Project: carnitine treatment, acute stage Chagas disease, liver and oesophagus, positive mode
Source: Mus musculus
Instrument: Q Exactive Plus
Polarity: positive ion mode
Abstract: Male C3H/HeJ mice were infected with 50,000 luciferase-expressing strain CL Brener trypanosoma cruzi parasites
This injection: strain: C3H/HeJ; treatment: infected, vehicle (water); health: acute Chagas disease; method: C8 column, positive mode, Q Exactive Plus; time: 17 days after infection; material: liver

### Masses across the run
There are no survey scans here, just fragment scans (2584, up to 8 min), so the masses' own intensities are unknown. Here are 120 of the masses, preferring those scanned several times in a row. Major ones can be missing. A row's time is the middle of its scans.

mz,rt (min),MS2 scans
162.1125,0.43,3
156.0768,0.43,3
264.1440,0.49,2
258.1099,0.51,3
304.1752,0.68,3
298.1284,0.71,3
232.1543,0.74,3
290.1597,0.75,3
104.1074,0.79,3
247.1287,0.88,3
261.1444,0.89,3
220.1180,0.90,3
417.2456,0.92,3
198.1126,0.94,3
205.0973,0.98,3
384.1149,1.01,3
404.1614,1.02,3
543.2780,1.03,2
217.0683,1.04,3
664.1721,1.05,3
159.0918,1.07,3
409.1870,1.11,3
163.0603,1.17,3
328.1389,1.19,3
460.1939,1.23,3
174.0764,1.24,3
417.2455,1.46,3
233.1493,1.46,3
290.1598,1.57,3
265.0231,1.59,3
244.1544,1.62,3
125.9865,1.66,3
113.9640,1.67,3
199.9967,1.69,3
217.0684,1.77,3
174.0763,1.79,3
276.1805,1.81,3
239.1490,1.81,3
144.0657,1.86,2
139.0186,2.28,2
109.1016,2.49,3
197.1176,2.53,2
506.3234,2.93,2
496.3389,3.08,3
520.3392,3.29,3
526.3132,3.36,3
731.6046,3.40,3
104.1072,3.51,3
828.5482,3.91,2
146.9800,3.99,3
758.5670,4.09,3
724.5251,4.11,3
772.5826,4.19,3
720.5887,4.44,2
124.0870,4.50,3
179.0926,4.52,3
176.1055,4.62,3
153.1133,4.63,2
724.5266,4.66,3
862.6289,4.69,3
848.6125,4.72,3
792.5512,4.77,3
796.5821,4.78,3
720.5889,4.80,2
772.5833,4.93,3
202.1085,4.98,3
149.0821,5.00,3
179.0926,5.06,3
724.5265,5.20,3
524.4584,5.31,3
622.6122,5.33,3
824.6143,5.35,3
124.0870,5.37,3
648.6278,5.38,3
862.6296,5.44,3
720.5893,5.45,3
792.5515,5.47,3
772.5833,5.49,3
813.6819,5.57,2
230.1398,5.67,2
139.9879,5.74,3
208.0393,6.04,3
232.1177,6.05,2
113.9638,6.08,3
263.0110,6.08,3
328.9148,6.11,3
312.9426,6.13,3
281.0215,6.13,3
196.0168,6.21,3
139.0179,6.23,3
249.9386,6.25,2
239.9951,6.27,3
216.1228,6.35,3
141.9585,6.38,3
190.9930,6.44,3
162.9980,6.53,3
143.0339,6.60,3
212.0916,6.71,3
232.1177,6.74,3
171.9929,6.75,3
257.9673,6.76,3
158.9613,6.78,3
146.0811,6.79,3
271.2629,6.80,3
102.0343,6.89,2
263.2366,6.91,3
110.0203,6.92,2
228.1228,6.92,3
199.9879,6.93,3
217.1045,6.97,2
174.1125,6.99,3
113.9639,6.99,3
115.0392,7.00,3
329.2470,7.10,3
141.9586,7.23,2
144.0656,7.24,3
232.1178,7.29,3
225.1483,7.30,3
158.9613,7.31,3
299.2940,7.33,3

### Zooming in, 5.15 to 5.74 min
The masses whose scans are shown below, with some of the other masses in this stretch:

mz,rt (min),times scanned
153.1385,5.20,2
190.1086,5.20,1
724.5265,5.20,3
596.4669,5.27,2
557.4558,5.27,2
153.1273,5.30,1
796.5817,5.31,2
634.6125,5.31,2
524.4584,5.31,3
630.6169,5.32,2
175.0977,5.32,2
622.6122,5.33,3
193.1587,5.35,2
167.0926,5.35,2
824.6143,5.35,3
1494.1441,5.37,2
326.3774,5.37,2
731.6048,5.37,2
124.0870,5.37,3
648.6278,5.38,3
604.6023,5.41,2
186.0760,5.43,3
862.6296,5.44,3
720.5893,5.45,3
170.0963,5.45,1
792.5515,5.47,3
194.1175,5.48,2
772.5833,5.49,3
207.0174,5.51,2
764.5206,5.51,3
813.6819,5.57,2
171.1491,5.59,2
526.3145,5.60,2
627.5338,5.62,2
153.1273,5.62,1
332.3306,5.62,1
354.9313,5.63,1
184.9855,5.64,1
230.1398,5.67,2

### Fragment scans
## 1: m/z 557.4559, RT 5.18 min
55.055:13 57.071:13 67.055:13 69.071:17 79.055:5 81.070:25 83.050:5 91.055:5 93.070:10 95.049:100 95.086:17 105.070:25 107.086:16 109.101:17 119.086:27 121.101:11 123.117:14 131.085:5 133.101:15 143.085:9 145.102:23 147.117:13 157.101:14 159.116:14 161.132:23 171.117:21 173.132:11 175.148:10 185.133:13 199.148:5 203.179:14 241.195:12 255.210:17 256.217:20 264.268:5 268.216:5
Tentative composition C36H61O4+. Confidence 0.69.
Assigned peaks: 55.055 C4H7+; 57.071 C4H9+; 67.055 C5H7+; 69.071 C5H9+; 79.055 C6H7+; 81.070 C6H9+; 83.050 C5H7O+; 91.055 C7H7+; 93.070 C7H9+; 95.049 C6H7O+; 95.086 C7H11+; 105.070 C8H9+; 107.086 C8H11+; 109.101 C8H13+; 119.086 C9H11+; 121.101 C9H13+; 123.117 C9H15+; 131.085 C10H11+; 133.101 C10H13+; 143.085 C11H11+; 145.102 C11H13+; 147.117 C11H15+; 157.101 C12H13+; 159.116 C12H15+; 161.132 C12H17+; 171.117 C13H15+; 173.132 C13H17+; 175.148 C13H19+; 185.133 C14H17+; 199.148 C15H19+; 203.179 C15H23+; 241.195 C18H25+; 255.210 C19H27+

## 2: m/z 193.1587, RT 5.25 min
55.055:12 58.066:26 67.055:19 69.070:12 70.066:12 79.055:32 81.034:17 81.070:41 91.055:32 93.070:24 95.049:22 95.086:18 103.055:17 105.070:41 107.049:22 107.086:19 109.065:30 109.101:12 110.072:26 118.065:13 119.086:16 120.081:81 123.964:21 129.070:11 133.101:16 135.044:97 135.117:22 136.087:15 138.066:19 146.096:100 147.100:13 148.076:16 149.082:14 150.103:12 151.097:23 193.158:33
Low-mass fragments fit 150.103 C8H12N3+, 135.117 C10H15+, 133.101 C10H13+, 120.081 C8H10N+, 119.086 C9H11+, 109.101 C8H13+, 109.065 C7H9O+, 107.086 C8H11+, 105.070 C8H9+, 95.086 C7H11+, 93.070 C7H9+, 91.055 C7H7+, 81.070 C6H9+, 81.034 C5H5O+, 79.055 C6H7+, 69.070 C5H9+, 67.055 C5H7+, 55.055 C4H7+. Formula: undetermined. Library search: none.

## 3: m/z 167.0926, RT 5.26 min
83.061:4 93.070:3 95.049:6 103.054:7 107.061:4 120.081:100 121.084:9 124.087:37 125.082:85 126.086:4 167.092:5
Composition C7H11N4O+; not identified further. Confidence 0.93.
Assigned peaks: 83.061 C4H7N2+; 107.061 C6H7N2+; 124.087 C6H10N3+; 125.082 C5H9N4+; 167.092 C7H11N4O+ (precursor)

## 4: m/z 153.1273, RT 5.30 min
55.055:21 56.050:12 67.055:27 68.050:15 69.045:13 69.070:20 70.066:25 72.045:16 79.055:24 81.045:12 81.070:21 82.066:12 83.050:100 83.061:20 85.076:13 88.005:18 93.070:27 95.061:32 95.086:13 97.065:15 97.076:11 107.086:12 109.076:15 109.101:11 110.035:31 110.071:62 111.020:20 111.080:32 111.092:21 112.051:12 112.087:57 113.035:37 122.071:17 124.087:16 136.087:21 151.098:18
Mass differences fit C3H6 to 111.080, C2H6O to 107.086, C4H8 to 97.065. Low-mass fragments fit 124.087 C6H10N3+, 111.092 C6H11N2+, 109.101 C8H13+, 109.076 C6H9N2+, 107.086 C8H11+, 97.076 C5H9N2+, 95.086 C7H11+, 95.061 C5H7N2+, 93.070 C7H9+, 85.076 C4H9N2+, 83.061 C4H7N2+, 83.050 C5H7O+, 82.066 C5H8N+, 81.070 C6H9+, 81.045 C4H5N2+, 79.055 C6H7+, 69.070 C5H9+, 67.055 C5H7+, 55.055 C4H7+. Formula: undetermined. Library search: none.

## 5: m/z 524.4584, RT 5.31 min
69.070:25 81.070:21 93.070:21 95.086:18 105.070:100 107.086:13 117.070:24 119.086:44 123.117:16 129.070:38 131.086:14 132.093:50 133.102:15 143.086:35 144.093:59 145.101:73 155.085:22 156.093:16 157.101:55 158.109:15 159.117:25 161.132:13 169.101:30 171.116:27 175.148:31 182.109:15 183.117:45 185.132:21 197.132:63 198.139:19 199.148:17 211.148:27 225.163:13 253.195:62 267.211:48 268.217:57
Low-mass fragments fit 171.116 C13H15+, 169.101 C13H13+, 161.132 C12H17+, 159.117 C12H15+, 157.101 C12H13+, 155.085 C12H11+, 145.101 C11H13+, 143.086 C11H11+, 133.102 C10H13+, 131.086 C10H11+, 129.070 C10H9+, 123.117 C9H15+, 119.086 C9H11+, 117.070 C9H9+, 107.086 C8H11+, 105.070 C8H9+, 95.086 C7H11+, 93.070 C7H9+, 81.070 C6H9+, 69.070 C5H9+. Formula candidates: C32H63NO2P+, score 0.08. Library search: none.

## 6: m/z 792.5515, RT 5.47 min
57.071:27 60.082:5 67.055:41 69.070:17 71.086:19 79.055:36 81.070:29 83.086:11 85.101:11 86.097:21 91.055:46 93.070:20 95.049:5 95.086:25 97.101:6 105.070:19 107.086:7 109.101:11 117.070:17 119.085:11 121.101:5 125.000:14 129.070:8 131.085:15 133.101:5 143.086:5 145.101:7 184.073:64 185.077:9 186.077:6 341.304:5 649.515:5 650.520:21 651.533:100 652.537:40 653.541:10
Tentative composition C45H79NO8P+. Confidence 0.88.
Assigned peaks: 57.071 C4H9+; 60.082 C3H10N+; 67.055 C5H7+; 69.070 C5H9+; 71.086 C5H11+; 79.055 C6H7+; 81.070 C6H9+; 83.086 C6H11+; 85.101 C6H13+; 86.097 C5H12N+; 91.055 C7H7+; 93.070 C7H9+; 95.049 C6H7O+; 95.086 C7H11+; 97.101 C7H13+; 105.070 C8H9+; 107.086 C8H11+; 109.101 C8H13+; 117.070 C9H9+; 119.085 C9H11+; 121.101 C9H13+; 125.000 C2H6O4P+; 129.070 C10H9+; 131.085 C10H11+; 133.101 C10H13+; 143.086 C11H11+; 145.101 C11H13+; 184.073 C5H15NO4P+; 341.304 C21H41O3+

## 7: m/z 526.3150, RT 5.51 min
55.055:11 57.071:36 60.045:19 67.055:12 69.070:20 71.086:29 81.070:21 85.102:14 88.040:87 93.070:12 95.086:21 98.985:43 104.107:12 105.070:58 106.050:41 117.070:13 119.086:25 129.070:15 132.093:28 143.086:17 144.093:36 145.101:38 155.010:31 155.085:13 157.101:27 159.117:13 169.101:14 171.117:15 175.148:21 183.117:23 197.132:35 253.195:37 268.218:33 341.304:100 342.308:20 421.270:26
A weak lead: LPS 18:0, C24H48NO9P, [M+H]+. This scan alone may not settle the call. Confidence 0.53.
Assigned peaks: 55.055 C4H7+; 57.071 C4H9+; 60.045 C2H6NO+; 67.055 C5H7+; 69.070 C5H9+; 71.086 C5H11+; 81.070 C6H9+; 85.102 C6H13+; 88.040 C3H6NO2+; 93.070 C7H9+; 95.086 C7H11+; 98.985 H4O4P+; 104.107 C5H14NO+; 105.070 C8H9+; 106.050 C3H8NO3+; 117.070 C9H9+; 119.086 C9H11+; 129.070 C10H9+; 143.086 C11H11+; 145.101 C11H13+; 155.010 C3H8O5P+; 155.085 C12H11+; 157.101 C12H13+; 159.117 C12H15+; 169.101 C13H13+; 171.117 C13H15+; 175.148 C13H19+; 183.117 C14H15+; 197.132 C15H17+; 268.218 C20H28+•; 341.304 C21H41O3+; 421.270 C21H42O6P+

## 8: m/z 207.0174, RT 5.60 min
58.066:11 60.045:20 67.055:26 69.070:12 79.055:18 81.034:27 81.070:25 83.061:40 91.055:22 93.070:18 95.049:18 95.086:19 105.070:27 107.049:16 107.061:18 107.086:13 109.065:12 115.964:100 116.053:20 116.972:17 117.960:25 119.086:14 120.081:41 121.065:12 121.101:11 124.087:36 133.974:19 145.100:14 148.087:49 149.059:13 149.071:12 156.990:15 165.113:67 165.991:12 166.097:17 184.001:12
Likely inorganic or metal-containing ion. This scan alone may not settle the call. Confidence 0.77.

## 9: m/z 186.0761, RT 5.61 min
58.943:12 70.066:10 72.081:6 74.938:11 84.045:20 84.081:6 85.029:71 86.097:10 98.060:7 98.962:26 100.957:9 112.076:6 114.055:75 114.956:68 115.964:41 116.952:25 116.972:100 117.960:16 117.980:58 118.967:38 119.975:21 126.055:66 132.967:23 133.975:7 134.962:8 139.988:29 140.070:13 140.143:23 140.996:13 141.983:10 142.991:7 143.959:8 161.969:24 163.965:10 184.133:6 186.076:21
Composition C8H12NO4+; not identified further. This scan alone may not settle the call. Much of the strong signal is not assigned to this ion.

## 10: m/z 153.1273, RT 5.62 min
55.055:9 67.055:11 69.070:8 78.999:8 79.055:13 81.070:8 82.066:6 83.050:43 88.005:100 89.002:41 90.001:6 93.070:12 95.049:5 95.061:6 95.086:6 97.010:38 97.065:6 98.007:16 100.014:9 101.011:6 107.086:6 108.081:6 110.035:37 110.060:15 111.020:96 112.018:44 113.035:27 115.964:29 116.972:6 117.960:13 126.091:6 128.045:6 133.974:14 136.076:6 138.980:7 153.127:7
Tentative composition C10H17O+. Much of the strong signal is not assigned to this ion.

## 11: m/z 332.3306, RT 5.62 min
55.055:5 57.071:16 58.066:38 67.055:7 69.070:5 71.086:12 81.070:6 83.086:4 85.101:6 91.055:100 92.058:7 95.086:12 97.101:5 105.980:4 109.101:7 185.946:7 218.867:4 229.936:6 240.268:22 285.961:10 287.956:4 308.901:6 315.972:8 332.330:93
[M]+ of C23H42N; probably Benzyl-dimethyl-tetradecylammonium, CCCCCCCCCCCCCC[N+](C)(C)Cc1ccccc1 or a near isomer. Confidence 0.71. Likely class: Benzene and substituted derivatives.
Assigned peaks: 55.055 C4H7+; 57.071 C4H9+; 58.066 C3H8N+; 67.055 C5H7+; 69.070 C5H9+; 71.086 C5H11+; 81.070 C6H9+; 83.086 C6H11+; 85.101 C6H13+; 91.055 C7H7+; 95.086 C7H11+; 97.101 C7H13+; 109.101 C8H13+; 240.268 C16H34N+; 332.330 C23H42N+ (precursor)

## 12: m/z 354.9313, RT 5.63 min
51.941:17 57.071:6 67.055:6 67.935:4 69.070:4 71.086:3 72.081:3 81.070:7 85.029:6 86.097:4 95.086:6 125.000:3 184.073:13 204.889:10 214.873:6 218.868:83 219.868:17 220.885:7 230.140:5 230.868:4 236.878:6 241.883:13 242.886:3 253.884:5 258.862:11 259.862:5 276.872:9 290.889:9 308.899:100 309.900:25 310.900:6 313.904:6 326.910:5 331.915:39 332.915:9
Likely inorganic or metal-containing ion. Confidence 0.80.

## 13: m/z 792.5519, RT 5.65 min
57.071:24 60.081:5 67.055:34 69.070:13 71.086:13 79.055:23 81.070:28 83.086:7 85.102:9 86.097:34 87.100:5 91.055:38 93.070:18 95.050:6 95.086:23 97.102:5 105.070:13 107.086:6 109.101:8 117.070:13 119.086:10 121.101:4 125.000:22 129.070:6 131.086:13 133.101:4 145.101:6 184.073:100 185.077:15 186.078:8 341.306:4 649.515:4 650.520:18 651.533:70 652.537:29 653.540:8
Tentative composition C45H79NO8P+. Confidence 0.85.
Assigned peaks: 57.071 C4H9+; 60.081 C3H10N+; 67.055 C5H7+; 69.070 C5H9+; 71.086 C5H11+; 79.055 C6H7+; 81.070 C6H9+; 83.086 C6H11+; 85.102 C6H13+; 86.097 C5H12N+; 91.055 C7H7+; 93.070 C7H9+; 95.050 C6H7O+; 95.086 C7H11+; 97.102 C7H13+; 105.070 C8H9+; 107.086 C8H11+; 109.101 C8H13+; 117.070 C9H9+; 119.086 C9H11+; 125.000 C2H6O4P+; 129.070 C10H9+; 131.086 C10H11+; 133.101 C10H13+; 145.101 C11H13+; 184.073 C5H15NO4P+; 341.306 C21H41O3+

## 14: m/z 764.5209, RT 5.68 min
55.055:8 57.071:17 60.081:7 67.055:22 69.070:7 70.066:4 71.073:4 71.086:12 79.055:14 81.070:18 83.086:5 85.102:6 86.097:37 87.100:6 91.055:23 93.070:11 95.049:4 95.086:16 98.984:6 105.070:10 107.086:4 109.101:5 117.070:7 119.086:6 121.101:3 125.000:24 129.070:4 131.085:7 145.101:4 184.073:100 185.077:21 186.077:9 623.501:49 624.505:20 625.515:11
Tentative composition C43H75NO8P+. Confidence 0.76.
Assigned peaks: 55.055 C4H7+; 57.071 C4H9+; 60.081 C3H10N+; 67.055 C5H7+; 69.070 C5H9+; 71.086 C5H11+; 79.055 C6H7+; 81.070 C6H9+; 83.086 C6H11+; 85.102 C6H13+; 86.097 C5H12N+; 91.055 C7H7+; 93.070 C7H9+; 95.049 C6H7O+; 95.086 C7H11+; 98.984 H4O4P+; 105.070 C8H9+; 109.101 C8H13+; 117.070 C9H9+; 119.086 C9H11+; 125.000 C2H6O4P+; 131.085 C10H11+; 184.073 C5H15NO4P+

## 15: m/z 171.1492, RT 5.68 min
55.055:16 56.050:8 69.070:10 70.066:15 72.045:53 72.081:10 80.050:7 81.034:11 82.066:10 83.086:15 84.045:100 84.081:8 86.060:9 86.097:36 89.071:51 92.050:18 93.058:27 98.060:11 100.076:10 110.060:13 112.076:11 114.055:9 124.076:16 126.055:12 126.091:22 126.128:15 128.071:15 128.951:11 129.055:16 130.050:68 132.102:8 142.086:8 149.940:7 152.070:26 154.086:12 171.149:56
Tentative composition C9H19N2O+. Confidence 0.57.
Assigned peaks: 55.055 C4H7+; 56.050 C3H6N+; 69.070 C5H9+; 70.066 C4H8N+; 72.045 C3H6NO+; 72.081 C4H10N+; 80.050 C5H6N+; 81.034 C5H5O+; 82.066 C5H8N+; 83.086 C6H11+; 84.045 C4H6NO+; 84.081 C5H10N+; 86.060 C4H8NO+; 86.097 C5H12N+; 89.071 C3H9N2O+; 92.050 C6H6N+; 93.058 C6H7N+•; 98.060 C5H8NO+; 100.076 C5H10NO+; 112.076 C6H10NO+; 126.091 C7H12NO+; 126.128 C8H16N+; 171.149 C9H19N2O+ (precursor)

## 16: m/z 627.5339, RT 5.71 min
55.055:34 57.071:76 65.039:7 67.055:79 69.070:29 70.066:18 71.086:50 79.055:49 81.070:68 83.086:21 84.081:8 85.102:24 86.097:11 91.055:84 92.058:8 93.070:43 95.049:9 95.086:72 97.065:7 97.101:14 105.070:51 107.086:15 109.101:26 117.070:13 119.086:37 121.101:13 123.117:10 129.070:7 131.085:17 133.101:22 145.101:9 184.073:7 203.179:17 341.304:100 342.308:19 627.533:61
Low-mass fragments fit 145.101 C11H13+, 133.101 C10H13+, 131.085 C10H11+, 129.070 C10H9+, 123.117 C9H15+, 121.101 C9H13+, 119.086 C9H11+, 117.070 C9H9+, 109.101 C8H13+, 107.086 C8H11+, 105.070 C8H9+, 97.101 C7H13+, 95.086 C7H11+, 93.070 C7H9+, 91.055 C7H7+, 86.097 C5H12N+, 85.102 C6H13+, 84.081 C5H10N+, 83.086 C6H11+, 81.070 C6H9+, 79.055 C6H7+, 71.086 C5H11+, 70.066 C4H8N+, 69.070 C5H9+, 67.055 C5H7+, 65.039 C5H5+, 57.071 C4H9+, 55.055 C4H7+. Formula: undetermined. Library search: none.

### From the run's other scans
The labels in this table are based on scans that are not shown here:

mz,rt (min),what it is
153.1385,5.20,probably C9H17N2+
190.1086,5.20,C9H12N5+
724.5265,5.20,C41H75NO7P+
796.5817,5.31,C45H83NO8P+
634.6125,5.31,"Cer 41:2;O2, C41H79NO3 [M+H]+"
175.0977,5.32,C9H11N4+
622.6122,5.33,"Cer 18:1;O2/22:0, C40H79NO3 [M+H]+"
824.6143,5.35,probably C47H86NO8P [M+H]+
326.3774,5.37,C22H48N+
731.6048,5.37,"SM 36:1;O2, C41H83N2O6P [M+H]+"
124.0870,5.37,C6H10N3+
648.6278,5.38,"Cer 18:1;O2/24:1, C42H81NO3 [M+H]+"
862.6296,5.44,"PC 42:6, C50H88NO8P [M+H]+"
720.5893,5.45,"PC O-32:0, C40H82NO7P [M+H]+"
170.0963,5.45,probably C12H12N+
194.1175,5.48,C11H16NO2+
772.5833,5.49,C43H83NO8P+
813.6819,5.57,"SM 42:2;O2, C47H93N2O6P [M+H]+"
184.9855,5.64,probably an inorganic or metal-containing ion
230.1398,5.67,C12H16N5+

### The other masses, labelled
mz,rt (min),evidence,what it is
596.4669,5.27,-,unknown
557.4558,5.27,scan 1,tentatively C36H61O4+
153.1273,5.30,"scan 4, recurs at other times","unknown (perhaps background, or a peak's tail)"
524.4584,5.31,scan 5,unknown
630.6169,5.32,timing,probably [M+H-H2O]+ of the molecule that gives 648.6278 (Cer 18:1;O2/24:1)
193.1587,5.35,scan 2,unknown
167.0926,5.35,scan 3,C7H11N4O+
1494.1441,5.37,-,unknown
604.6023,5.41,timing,probably [M+H-H2O]+ of the molecule that gives 622.6122 (Cer 18:1;O2/22:0)
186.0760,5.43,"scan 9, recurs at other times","probably C8H12NO4+ (the spectrum may be mixed) (perhaps background, or a peak's tail)"
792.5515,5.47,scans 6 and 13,tentatively C45H79NO8P+
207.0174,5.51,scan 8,probably an inorganic or metal-containing ion
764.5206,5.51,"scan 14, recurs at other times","tentatively C43H75NO8P+ (perhaps background, or a peak's tail)"
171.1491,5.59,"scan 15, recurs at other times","tentatively C9H19N2O+ (perhaps background, or a peak's tail)"
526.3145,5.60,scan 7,"tentatively LPS 18:0, C24H48NO9P [M+H]+"
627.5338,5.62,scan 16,unknown
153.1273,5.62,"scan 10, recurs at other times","tentatively C10H17O+ (the spectrum may be mixed) (perhaps background, or a peak's tail)"
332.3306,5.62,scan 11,"likely Benzyl-dimethyl-tetradecylammonium or an isomer, C23H42N [M]+, usually a lab contaminant"
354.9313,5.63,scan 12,probably an inorganic or metal-containing ion

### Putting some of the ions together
- At 5.33 min, 2 masses probably come from one molecule, Cer 18:1;O2/22:0 (C40H79NO3): 622.6122 [M+H]+ and 604.6023 [M+H-H2O]+.
- At 5.38 min, 2 masses probably come from one molecule, Cer 18:1;O2/24:1 (C42H81NO3): 648.6278 [M+H]+ and 630.6169 [M+H-H2O]+.